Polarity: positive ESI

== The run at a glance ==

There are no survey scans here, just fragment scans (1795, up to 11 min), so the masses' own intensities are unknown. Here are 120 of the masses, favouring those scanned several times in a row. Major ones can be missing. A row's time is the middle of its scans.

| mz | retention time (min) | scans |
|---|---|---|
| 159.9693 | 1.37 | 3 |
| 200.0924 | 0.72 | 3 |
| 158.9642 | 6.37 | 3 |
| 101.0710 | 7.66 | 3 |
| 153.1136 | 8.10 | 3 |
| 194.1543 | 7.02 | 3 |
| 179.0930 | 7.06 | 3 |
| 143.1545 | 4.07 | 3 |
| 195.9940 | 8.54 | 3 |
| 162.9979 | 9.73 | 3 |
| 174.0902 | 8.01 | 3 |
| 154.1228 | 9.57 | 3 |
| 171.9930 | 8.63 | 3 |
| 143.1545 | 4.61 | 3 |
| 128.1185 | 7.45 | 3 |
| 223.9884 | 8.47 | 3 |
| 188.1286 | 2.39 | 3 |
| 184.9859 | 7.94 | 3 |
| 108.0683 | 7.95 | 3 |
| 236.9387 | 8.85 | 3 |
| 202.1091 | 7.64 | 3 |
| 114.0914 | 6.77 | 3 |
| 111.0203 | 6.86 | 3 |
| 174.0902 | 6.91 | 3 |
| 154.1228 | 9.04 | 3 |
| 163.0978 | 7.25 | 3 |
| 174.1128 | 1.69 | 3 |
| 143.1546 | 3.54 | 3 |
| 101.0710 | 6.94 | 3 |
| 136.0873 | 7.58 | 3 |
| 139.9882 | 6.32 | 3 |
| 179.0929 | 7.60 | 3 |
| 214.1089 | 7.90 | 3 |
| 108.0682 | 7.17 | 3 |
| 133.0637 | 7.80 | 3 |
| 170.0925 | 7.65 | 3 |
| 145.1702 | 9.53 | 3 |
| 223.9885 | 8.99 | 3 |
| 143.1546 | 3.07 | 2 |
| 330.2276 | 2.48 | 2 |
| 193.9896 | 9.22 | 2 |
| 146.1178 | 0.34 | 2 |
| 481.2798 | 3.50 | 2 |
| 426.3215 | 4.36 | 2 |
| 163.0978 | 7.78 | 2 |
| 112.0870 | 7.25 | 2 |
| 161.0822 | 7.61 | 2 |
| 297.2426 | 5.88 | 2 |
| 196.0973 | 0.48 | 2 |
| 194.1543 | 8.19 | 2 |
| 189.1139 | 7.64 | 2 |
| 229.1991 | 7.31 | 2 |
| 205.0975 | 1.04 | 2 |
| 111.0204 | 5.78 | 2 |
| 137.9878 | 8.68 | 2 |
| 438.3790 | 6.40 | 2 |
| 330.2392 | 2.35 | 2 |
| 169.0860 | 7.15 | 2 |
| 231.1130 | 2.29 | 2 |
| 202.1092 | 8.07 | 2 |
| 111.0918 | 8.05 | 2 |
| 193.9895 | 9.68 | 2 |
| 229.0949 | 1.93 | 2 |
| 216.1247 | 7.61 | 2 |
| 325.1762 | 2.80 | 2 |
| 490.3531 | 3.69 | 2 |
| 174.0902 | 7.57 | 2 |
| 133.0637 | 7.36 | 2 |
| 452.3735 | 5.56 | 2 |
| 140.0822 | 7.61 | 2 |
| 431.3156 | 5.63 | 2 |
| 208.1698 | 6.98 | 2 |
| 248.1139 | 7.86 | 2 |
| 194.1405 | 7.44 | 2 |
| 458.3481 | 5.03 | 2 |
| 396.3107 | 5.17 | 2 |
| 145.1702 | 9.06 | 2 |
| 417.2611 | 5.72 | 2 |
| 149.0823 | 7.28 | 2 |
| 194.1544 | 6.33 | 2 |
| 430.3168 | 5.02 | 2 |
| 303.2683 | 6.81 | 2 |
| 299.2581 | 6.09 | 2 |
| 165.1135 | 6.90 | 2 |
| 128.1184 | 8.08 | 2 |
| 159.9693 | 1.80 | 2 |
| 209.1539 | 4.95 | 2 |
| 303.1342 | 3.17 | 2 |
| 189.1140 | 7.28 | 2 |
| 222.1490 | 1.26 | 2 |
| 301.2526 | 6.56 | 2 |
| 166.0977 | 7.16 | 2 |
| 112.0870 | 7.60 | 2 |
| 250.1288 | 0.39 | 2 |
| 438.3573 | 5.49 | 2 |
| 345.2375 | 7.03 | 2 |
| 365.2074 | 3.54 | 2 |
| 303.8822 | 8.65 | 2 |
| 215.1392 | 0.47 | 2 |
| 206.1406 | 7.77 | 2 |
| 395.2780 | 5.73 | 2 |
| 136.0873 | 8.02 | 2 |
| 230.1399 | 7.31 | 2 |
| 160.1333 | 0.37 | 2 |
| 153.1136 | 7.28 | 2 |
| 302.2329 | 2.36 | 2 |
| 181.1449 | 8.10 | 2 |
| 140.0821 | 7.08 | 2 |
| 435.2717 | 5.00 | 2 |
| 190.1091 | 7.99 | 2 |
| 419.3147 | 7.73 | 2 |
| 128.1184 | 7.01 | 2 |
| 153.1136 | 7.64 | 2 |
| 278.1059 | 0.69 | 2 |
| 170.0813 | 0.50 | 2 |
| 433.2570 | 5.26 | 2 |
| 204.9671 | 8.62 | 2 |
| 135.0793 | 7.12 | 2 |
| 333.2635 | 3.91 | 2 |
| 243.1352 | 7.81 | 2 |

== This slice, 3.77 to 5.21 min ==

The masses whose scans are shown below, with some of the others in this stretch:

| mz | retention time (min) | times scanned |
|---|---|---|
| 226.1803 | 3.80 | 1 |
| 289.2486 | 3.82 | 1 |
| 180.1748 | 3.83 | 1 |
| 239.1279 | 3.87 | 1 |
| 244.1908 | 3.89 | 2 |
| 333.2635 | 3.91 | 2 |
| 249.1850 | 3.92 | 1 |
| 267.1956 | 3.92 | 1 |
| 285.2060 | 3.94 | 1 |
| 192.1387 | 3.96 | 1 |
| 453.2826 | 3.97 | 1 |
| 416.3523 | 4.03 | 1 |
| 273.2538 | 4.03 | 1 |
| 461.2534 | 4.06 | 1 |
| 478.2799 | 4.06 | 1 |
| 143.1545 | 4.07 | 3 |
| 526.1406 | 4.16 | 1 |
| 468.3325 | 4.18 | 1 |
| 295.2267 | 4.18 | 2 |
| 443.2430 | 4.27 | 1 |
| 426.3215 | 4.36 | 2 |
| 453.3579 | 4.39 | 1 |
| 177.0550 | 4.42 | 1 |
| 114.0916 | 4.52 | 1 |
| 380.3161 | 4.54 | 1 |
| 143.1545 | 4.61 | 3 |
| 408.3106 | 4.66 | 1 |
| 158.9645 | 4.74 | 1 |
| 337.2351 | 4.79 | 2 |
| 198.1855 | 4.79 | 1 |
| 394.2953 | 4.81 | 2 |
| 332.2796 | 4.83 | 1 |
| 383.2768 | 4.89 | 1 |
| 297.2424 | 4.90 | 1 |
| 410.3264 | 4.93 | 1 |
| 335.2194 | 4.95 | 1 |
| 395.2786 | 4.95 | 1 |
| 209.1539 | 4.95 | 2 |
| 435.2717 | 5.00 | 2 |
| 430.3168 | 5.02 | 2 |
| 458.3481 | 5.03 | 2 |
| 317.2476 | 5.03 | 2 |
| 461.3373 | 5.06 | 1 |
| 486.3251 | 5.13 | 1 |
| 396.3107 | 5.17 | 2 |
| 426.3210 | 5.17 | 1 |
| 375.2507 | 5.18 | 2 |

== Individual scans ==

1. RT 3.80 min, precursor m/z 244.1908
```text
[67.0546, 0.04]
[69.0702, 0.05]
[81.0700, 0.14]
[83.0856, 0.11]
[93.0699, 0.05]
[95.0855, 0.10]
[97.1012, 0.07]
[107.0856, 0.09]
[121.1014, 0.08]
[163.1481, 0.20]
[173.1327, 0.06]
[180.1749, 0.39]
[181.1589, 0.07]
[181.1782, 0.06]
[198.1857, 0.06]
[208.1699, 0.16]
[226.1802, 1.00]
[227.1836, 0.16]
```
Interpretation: C13H26NO3+; most likely C13H25NO3 as [M+H]+. No structure assigned. (p = 0.98). Likely class: Fatty Acyls.
Candidates for C13H25NO3 [M+H]+, with the chance of each:
  21% 13-amino-13-oxotridecanoic acid, NC(=O)CCCCCCCCCCCC(=O)O (in silico)
  79% none of these
Peak formulas, by exact mass:
  226.1802 = C13H24NO2+
  208.1699 = C13H22NO+
  198.1857 = C12H24NO+
  181.1589 = C12H21O+
  180.1749 = C12H22N+
  173.1327 = C13H17+
  163.1481 = C12H19+
  121.1014 = C9H13+
  107.0856 = C8H11+
  97.1012 = C7H13+
  95.0855 = C7H11+
  93.0699 = C7H9+
  83.0856 = C6H11+
  81.0700 = C6H9+
  69.0702 = C5H9+
  67.0546 = C5H7+

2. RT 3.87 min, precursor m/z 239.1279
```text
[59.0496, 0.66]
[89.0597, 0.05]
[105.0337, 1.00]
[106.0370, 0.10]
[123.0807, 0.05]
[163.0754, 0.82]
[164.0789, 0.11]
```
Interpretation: C13H19O4+; most likely C13H18O4 as [M+H]+. No structure assigned. (p = 0.97).
Candidates for C13H18O4 [M+H]+, with the chance of each:
  14% 2-[2-(2-methoxyethoxy)ethoxy]-1-phenylethanone, COCCOCCOCC(=O)c1ccccc1
  9% 1-(2-hydroxypropoxy)propan-2-yl benzoate, CC(O)COCC(C)OC(=O)c1ccccc1
  77% none of these
Peak formulas, by exact mass:
  163.0754 = C10H11O2+
  123.0807 = C8H11O+
  105.0337 = C7H5O+
  89.0597 = C4H9O2+
  59.0496 = C3H7O+

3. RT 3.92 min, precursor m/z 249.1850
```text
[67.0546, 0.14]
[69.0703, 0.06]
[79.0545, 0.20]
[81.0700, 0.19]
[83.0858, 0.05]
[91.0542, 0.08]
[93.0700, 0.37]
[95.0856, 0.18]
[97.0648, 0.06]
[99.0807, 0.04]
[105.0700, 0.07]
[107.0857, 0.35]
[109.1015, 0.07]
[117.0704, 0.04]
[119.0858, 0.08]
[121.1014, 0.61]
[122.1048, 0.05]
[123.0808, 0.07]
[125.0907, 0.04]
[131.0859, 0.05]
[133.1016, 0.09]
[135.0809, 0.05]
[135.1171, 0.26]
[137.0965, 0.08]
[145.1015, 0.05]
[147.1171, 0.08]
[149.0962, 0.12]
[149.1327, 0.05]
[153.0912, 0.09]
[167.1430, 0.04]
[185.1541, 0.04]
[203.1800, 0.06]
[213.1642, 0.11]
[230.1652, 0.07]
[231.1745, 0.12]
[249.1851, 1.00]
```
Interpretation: Composition C16H25O2+; not identified further. (p = 1.00).
Peak formulas, by exact mass:
  249.1851 = C16H25O2+ (precursor)
  231.1745 = C16H23O+
  213.1642 = C16H21+
  203.1800 = C15H23+
  185.1541 = C11H21O2+
  167.1430 = C11H19O+
  153.0912 = C9H13O2+
  149.1327 = C11H17+
  149.0962 = C10H13O+
  147.1171 = C11H15+
  145.1015 = C11H13+
  137.0965 = C9H13O+
  135.1171 = C10H15+
  135.0809 = C9H11O+
  133.1016 = C10H13+
  131.0859 = C10H11+
  123.0808 = C8H11O+
  121.1014 = C9H13+
  119.0858 = C9H11+
  117.0704 = C9H9+
  109.1015 = C8H13+
  107.0857 = C8H11+
  105.0700 = C8H9+
  99.0807 = C6H11O+
  97.0648 = C6H9O+
  95.0856 = C7H11+
  93.0700 = C7H9+
  91.0542 = C7H7+
  83.0858 = C6H11+
  81.0700 = C6H9+
  79.0545 = C6H7+
  69.0703 = C5H9+
  67.0546 = C5H7+

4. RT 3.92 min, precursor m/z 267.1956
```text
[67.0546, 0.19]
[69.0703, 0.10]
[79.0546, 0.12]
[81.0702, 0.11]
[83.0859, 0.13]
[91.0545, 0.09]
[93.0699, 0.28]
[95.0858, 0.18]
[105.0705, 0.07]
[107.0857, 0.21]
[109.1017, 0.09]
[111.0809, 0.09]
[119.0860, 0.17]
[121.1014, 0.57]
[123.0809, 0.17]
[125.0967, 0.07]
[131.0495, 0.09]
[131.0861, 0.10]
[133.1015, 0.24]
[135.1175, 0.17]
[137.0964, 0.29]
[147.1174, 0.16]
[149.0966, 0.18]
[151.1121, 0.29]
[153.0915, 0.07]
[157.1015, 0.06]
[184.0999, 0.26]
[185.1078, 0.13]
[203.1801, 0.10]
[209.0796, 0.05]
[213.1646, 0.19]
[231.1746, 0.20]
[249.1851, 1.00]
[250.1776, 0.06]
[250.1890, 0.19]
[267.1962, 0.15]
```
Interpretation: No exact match. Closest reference: FA 18:2;O3 ([M+H-2H2O]+ 293.2111), shifted by -26.0157 (-C2H2). That gives C16H27O3+. The scaffold is a hypothesis.
Peak formulas, by exact mass:
  267.1962 = C16H27O3+ (precursor)
  249.1851 = C16H25O2+
  231.1746 = C16H23O+
  213.1646 = C16H21+
  203.1801 = C15H23+
  151.1121 = C10H15O+
  149.0966 = C10H13O+
  147.1174 = C11H15+
  137.0964 = C9H13O+
  135.1175 = C10H15+
  133.1015 = C10H13+
  131.0861 = C10H11+
  125.0967 = C8H13O+
  123.0809 = C8H11O+
  121.1014 = C9H13+
  119.0860 = C9H11+
  111.0809 = C7H11O+
  109.1017 = C8H13+
  107.0857 = C8H11+
  105.0705 = C8H9+
  95.0858 = C7H11+
  93.0699 = C7H9+
  91.0545 = C7H7+
  83.0859 = C6H11+
  81.0702 = C6H9+
  79.0546 = C6H7+
  69.0703 = C5H9+
  67.0546 = C5H7+

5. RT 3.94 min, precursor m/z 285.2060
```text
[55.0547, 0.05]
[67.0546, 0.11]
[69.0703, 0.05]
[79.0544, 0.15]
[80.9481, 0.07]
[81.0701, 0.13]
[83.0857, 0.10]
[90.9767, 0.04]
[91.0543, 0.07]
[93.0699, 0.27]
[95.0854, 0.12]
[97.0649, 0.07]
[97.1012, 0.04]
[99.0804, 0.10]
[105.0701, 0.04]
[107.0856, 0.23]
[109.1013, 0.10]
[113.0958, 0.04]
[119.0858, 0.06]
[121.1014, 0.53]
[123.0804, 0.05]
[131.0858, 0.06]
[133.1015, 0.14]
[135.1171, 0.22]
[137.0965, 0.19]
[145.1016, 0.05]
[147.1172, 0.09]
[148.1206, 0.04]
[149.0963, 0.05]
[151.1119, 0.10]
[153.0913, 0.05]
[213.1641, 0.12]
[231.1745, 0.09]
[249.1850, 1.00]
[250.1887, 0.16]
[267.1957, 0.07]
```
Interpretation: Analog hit: FA 18:2;O3 | [M+H-H2O]+ | delta -26.0157 | -C2H2. That gives C16H29O4+. Treat the relationship as a lead only.
Peak formulas, by exact mass:
  267.1957 = C16H27O3+
  249.1850 = C16H25O2+
  231.1745 = C16H23O+
  213.1641 = C16H21+
  151.1119 = C10H15O+
  149.0963 = C10H13O+
  147.1172 = C11H15+
  145.1016 = C11H13+
  137.0965 = C9H13O+
  135.1171 = C10H15+
  133.1015 = C10H13+
  131.0858 = C10H11+
  123.0804 = C8H11O+
  121.1014 = C9H13+
  119.0858 = C9H11+
  109.1013 = C8H13+
  107.0856 = C8H11+
  105.0701 = C8H9+
  99.0804 = C6H11O+
  97.1012 = C7H13+
  97.0649 = C6H9O+
  95.0854 = C7H11+
  93.0699 = C7H9+
  91.0543 = C7H7+
  83.0857 = C6H11+
  81.0701 = C6H9+
  79.0544 = C6H7+
  69.0703 = C5H9+
  67.0546 = C5H7+
  55.0547 = C4H7+

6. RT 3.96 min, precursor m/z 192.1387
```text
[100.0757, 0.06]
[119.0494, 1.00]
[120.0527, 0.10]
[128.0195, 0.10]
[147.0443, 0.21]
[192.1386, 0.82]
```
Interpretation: Composition C12H18NO+; not identified further. (p = 1.00). Likely class: Benzene and substituted derivatives.
Peak formulas, by exact mass:
  192.1386 = C12H18NO+ (precursor)
  119.0494 = C8H7O+
  100.0757 = C5H10NO+

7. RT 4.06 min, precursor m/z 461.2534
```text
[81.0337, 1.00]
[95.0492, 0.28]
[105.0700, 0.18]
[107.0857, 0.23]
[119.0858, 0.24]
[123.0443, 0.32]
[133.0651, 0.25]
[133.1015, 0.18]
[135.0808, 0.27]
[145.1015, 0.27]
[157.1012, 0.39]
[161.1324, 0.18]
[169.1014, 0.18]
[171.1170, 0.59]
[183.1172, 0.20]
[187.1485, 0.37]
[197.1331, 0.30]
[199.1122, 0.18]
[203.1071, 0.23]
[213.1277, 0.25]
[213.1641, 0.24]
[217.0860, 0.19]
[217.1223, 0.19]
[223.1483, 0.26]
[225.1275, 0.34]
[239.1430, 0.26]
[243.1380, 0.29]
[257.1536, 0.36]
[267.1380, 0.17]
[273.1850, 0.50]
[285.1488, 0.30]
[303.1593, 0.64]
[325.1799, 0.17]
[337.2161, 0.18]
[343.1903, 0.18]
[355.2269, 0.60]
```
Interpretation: C26H37O7+; most likely C26H36O7 as [M+H]+. No structure assigned. (p = 0.93).
Peak formulas, by exact mass:
  355.2269 = C23H31O3+
  343.1903 = C21H27O4+
  337.2161 = C23H29O2+
  325.1799 = C21H25O3+
  303.1593 = C18H23O4+
  285.1488 = C18H21O3+
  273.1850 = C18H25O2+
  267.1380 = C18H19O2+
  257.1536 = C17H21O2+
  243.1380 = C16H19O2+
  239.1430 = C17H19O+
  225.1275 = C16H17O+
  223.1483 = C17H19+
  217.1223 = C14H17O2+
  217.0860 = C13H13O3+
  213.1641 = C16H21+
  213.1277 = C15H17O+
  203.1071 = C13H15O2+
  199.1122 = C14H15O+
  197.1331 = C15H17+
  187.1485 = C14H19+
  183.1172 = C14H15+
  171.1170 = C13H15+
  169.1014 = C13H13+
  161.1324 = C12H17+
  157.1012 = C12H13+
  145.1015 = C11H13+
  135.0808 = C9H11O+
  133.1015 = C10H13+
  133.0651 = C9H9O+
  123.0443 = C7H7O2+
  119.0858 = C9H11+
  107.0857 = C8H11+
  105.0700 = C8H9+
  95.0492 = C6H7O+
  81.0337 = C5H5O+

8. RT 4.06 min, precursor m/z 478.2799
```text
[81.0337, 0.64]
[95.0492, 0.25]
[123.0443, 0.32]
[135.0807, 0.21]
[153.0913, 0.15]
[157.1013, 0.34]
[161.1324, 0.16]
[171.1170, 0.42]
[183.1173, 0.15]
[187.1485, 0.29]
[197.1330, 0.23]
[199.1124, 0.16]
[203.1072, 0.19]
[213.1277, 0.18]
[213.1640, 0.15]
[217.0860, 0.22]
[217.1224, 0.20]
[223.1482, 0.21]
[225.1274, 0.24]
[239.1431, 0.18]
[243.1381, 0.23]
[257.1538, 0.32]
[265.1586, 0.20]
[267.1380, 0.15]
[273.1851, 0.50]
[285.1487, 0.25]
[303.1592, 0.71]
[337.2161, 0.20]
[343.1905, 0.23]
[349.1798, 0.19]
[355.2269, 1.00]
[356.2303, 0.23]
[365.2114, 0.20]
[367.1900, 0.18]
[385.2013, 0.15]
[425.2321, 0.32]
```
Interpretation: Elutes with scan 7, and together they fit one molecule, C26H36O7, as [M+H]+ there and [M+NH4]+ here. That would make the ion C26H40NO7+.
Peak formulas, by exact mass:
  425.2321 = C26H33O5+
  385.2013 = C23H29O5+
  367.1900 = C23H27O4+
  365.2114 = C24H29O3+
  355.2269 = C23H31O3+
  349.1798 = C23H25O3+
  343.1905 = C21H27O4+
  337.2161 = C23H29O2+
  303.1592 = C18H23O4+
  285.1487 = C18H21O3+
  273.1851 = C18H25O2+
  257.1538 = C17H21O2+
  243.1381 = C16H19O2+
  239.1431 = C17H19O+
  225.1274 = C16H17O+
  223.1482 = C17H19+
  217.1224 = C14H17O2+
  217.0860 = C13H13O3+
  213.1640 = C16H21+
  213.1277 = C15H17O+
  203.1072 = C13H15O2+
  199.1124 = C14H15O+
  197.1330 = C15H17+
  187.1485 = C14H19+
  183.1173 = C14H15+
  171.1170 = C13H15+
  161.1324 = C12H17+
  157.1013 = C12H13+
  153.0913 = C9H13O2+
  135.0807 = C9H11O+
  123.0443 = C7H7O2+
  95.0492 = C6H7O+
  81.0337 = C5H5O+

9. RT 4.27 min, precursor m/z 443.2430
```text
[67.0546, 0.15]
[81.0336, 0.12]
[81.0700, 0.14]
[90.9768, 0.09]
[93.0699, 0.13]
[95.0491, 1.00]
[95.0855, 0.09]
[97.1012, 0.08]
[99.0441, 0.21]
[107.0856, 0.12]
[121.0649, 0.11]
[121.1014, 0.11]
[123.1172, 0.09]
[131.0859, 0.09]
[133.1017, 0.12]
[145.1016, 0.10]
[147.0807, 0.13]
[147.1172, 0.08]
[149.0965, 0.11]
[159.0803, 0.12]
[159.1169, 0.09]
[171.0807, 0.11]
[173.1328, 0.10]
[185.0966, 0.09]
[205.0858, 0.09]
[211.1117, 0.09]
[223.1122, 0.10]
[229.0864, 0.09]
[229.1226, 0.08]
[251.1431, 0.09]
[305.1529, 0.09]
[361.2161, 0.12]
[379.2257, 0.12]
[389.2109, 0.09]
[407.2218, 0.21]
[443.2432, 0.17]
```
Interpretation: Composition C26H35O6+; not identified further. (p = 1.00).
Peak formulas, by exact mass:
  443.2432 = C26H35O6+ (precursor)
  407.2218 = C26H31O4+
  389.2109 = C26H29O3+
  361.2161 = C25H29O2+
  251.1431 = C18H19O+
  229.1226 = C15H17O2+
  229.0864 = C14H13O3+
  223.1122 = C16H15O+
  211.1117 = C15H15O+
  205.0858 = C12H13O3+
  185.0966 = C13H13O+
  173.1328 = C13H17+
  171.0807 = C12H11O+
  159.1169 = C12H15+
  159.0803 = C11H11O+
  149.0965 = C10H13O+
  147.1172 = C11H15+
  147.0807 = C10H11O+
  145.1016 = C11H13+
  133.1017 = C10H13+
  131.0859 = C10H11+
  123.1172 = C9H15+
  121.1014 = C9H13+
  121.0649 = C8H9O+
  107.0856 = C8H11+
  99.0441 = C5H7O2+
  97.1012 = C7H13+
  95.0855 = C7H11+
  95.0491 = C6H7O+
  93.0699 = C7H9+
  81.0700 = C6H9+
  81.0336 = C5H5O+
  67.0546 = C5H7+

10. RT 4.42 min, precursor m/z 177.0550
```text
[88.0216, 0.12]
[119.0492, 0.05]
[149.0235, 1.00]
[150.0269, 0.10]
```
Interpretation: Composition C10H9O3+; not identified further. Possibly formed in the source. (p = 0.96).
Peak formulas, by exact mass:
  149.0235 = C8H5O3+
  119.0492 = C8H7O+

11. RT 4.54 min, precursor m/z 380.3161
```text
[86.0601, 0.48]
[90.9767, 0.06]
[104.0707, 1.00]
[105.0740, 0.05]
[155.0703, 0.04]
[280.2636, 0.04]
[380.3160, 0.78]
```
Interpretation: Composition C23H42NO3+; not identified further. (p = 0.99).
Peak formulas, by exact mass:
  380.3160 = C23H42NO3+ (precursor)
  280.2636 = C18H34NO+
  155.0703 = C8H11O3+
  104.0707 = C4H10NO2+
  86.0601 = C4H8NO+

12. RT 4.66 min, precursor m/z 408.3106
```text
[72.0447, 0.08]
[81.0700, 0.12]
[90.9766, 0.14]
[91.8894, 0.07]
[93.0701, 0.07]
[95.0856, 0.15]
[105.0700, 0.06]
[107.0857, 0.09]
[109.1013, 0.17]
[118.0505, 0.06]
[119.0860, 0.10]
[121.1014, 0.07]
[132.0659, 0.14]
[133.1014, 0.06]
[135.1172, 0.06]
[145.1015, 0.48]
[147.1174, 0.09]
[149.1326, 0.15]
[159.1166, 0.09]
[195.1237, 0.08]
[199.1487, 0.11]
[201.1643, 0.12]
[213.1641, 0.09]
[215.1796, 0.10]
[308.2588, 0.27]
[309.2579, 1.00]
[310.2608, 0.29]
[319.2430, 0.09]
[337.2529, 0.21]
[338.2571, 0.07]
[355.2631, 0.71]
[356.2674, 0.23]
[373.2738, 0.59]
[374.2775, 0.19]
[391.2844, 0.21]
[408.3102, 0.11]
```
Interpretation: Composition C24H42NO4+; not identified further. (p = 1.00). Likely class: Steroids and steroid derivatives.
Peak formulas, by exact mass:
  408.3102 = C24H42NO4+ (precursor)
  391.2844 = C24H39O4+
  373.2738 = C24H37O3+
  355.2631 = C24H35O2+
  337.2529 = C24H33O+
  319.2430 = C24H31+
  309.2579 = C23H33+
  308.2588 = C19H34NO2+
  215.1796 = C16H23+
  213.1641 = C16H21+
  201.1643 = C15H21+
  199.1487 = C15H19+
  159.1166 = C12H15+
  149.1326 = C11H17+
  147.1174 = C11H15+
  145.1015 = C11H13+
  135.1172 = C10H15+
  133.1014 = C10H13+
  121.1014 = C9H13+
  119.0860 = C9H11+
  109.1013 = C8H13+
  107.0857 = C8H11+
  105.0700 = C8H9+
  95.0856 = C7H11+
  93.0701 = C7H9+
  81.0700 = C6H9+

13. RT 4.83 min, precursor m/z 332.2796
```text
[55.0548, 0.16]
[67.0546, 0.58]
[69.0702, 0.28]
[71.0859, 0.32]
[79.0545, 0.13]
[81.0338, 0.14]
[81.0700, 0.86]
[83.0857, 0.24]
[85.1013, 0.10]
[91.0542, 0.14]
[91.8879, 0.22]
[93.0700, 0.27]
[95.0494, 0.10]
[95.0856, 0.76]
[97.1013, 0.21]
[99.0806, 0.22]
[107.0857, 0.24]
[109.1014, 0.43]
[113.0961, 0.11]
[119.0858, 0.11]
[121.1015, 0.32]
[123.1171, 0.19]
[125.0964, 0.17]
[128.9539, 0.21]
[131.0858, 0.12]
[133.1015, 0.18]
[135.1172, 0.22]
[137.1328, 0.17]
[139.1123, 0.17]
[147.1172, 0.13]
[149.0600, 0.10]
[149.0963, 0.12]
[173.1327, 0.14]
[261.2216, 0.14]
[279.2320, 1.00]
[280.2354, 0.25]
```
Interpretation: C18H38NO4+; most likely C18H34O4 as [M+NH4]+. No structure assigned. (p = 0.95).
Peak formulas, by exact mass:
  279.2320 = C18H31O2+
  261.2216 = C18H29O+
  173.1327 = C13H17+
  149.0963 = C10H13O+
  147.1172 = C11H15+
  139.1123 = C9H15O+
  137.1328 = C10H17+
  135.1172 = C10H15+
  133.1015 = C10H13+
  131.0858 = C10H11+
  125.0964 = C8H13O+
  123.1171 = C9H15+
  121.1015 = C9H13+
  119.0858 = C9H11+
  113.0961 = C7H13O+
  109.1014 = C8H13+
  107.0857 = C8H11+
  99.0806 = C6H11O+
  97.1013 = C7H13+
  95.0856 = C7H11+
  95.0494 = C6H7O+
  93.0700 = C7H9+
  91.0542 = C7H7+
  85.1013 = C6H13+
  83.0857 = C6H11+
  81.0700 = C6H9+
  81.0338 = C5H5O+
  79.0545 = C6H7+
  71.0859 = C5H11+
  69.0702 = C5H9+
  67.0546 = C5H7+
  55.0548 = C4H7+

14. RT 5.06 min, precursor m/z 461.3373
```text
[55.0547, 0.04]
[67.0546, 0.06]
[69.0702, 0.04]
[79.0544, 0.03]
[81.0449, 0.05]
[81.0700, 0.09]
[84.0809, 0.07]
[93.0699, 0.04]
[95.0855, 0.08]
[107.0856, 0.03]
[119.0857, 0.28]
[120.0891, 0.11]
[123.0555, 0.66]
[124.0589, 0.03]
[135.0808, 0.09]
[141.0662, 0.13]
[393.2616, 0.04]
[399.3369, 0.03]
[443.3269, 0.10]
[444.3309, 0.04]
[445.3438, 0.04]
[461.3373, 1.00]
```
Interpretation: Composition C27H45N2O4+; not identified further. (p = 0.98).
Peak formulas, by exact mass:
  461.3373 = C27H45N2O4+ (precursor)
  443.3269 = C27H43N2O3+
  399.3369 = C26H43N2O+
  141.0662 = C6H9N2O2+
  135.0808 = C9H11O+
  123.0555 = C6H7N2O+
  119.0857 = C9H11+
  107.0856 = C8H11+
  95.0855 = C7H11+
  93.0699 = C7H9+
  84.0809 = C5H10N+
  81.0700 = C6H9+
  81.0449 = C4H5N2+
  79.0544 = C6H7+
  69.0702 = C5H9+
  67.0546 = C5H7+
  55.0547 = C4H7+

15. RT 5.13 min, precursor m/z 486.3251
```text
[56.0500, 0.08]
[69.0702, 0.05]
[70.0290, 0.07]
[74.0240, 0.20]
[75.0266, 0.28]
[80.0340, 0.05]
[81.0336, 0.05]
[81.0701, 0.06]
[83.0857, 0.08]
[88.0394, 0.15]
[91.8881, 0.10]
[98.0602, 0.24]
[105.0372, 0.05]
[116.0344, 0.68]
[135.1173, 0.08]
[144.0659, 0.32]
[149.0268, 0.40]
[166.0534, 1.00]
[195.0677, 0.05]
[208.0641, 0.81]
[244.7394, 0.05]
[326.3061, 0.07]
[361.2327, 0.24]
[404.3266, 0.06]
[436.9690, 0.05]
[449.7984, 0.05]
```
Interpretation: Ranked ion formulas (unconfirmed): C26H48NO5S+, score 0.71. Under C26H48NO5S+: assigned ions: 326.3061 C20H40NO2+, 208.0641 C7H14NO4S+, 166.0534 C5H12NO3S+, 149.0268 C5H9O3S+, 144.0659 C6H10NO3+, 135.1173 C10H15+, 116.0344 C4H6NO3+, 105.0372 C4H9OS+, 98.0602 C5H8NO+, 88.0394 C3H6NO2+, 83.0857 C6H11+, 81.0701 C6H9+, 81.0336 C5H5O+, 80.0340 CH6NO3+, 75.0266 C3H7S+, 74.0240 C2H4NO2+, 70.0290 C3H4NO+, 69.0702 C5H9+, 56.0500 C3H6N+.

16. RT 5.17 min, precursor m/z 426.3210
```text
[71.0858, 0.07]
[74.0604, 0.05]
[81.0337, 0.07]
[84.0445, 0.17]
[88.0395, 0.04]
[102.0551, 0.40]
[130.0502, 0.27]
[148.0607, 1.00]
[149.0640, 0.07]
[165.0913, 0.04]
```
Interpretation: C24H44NO5+; most likely C24H43NO5 as [M+H]+. No structure assigned. (p = 0.96). Likely class: Carboxylic acids and derivatives.
Peak formulas, by exact mass:
  165.0913 = C10H13O2+
  148.0607 = C5H10NO4+
  130.0502 = C5H8NO3+
  102.0551 = C4H8NO2+
  88.0395 = C3H6NO2+
  84.0445 = C4H6NO+
  81.0337 = C5H5O+
  74.0604 = C3H8NO+
  71.0858 = C5H11+

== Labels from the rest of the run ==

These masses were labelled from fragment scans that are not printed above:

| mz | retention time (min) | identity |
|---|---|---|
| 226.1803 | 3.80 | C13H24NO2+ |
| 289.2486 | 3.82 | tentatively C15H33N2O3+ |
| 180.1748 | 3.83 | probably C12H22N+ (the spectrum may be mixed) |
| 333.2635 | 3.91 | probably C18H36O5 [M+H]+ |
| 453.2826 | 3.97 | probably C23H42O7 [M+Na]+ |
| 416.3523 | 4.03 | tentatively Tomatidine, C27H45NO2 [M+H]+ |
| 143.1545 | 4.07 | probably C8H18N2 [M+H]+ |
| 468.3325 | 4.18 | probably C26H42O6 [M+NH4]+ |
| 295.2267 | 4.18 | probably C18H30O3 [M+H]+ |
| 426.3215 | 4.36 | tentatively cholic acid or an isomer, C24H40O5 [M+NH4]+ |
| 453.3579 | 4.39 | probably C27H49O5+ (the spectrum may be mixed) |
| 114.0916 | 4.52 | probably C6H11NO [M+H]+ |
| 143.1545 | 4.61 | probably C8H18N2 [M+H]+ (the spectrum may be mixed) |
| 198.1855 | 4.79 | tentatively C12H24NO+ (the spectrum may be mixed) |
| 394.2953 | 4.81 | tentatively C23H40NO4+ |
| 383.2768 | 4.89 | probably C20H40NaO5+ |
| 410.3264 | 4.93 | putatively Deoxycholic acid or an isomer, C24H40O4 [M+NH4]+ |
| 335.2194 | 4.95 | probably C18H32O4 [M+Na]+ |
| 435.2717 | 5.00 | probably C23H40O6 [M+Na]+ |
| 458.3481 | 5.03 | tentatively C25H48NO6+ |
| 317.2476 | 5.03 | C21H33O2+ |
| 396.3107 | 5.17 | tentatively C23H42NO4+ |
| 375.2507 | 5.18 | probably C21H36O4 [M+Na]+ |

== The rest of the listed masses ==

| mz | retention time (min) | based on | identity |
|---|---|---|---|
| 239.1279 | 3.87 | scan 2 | probably C13H18O4 [M+H]+ |
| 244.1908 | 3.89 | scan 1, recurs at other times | probably C13H25NO3 [M+H]+ (perhaps background, or a peak's tail) |
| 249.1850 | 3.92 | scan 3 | C16H25O2+ |
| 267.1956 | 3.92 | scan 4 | C16H27O3+ |
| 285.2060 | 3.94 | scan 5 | C16H29O4+ |
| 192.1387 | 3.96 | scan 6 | C12H18NO+ |
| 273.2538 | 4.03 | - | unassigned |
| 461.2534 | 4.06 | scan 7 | probably C26H36O7 [M+H]+ |
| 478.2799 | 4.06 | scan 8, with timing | probably [M+NH4]+ of the molecule that gives 461.2534 (C26H36O7) |
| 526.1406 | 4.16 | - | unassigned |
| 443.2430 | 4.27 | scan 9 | C26H35O6+ |
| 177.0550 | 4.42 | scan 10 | probably C10H9O3+ |
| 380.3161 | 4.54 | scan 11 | C23H42NO3+ |
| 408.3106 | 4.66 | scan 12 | C24H42NO4+ |
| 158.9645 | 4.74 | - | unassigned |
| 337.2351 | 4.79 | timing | probably [M+Na]+ of the molecule that gives 332.2796 (C18H34O4) |
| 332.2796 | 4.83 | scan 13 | probably C18H34O4 [M+NH4]+ |
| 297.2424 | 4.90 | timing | probably [M+H-H2O]+ of the molecule that gives 332.2796 (C18H34O4) |
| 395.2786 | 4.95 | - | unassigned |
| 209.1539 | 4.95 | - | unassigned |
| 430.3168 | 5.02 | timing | probably [M+NH4]+ of the molecule that gives 435.2717 (C23H40O6) |
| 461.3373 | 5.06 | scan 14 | C27H45N2O4+ |
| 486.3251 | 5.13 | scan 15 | unassigned |
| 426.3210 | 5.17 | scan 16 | probably C24H43NO5 [M+H]+ |

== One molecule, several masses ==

- At 4.06 min, 2 masses probably come from one molecule, C26H36O7: 461.2534 [M+H]+ and 478.2799 [M+NH4]+.
- At 4.83 min, 3 masses probably come from one molecule, C18H34O4: 332.2796 [M+NH4]+, 337.2351 [M+Na]+ and 297.2424 [M+H-H2O]+.
- At 5.00 min, 2 masses probably come from one molecule, C23H40O6: 435.2717 [M+Na]+ and 430.3168 [M+NH4]+.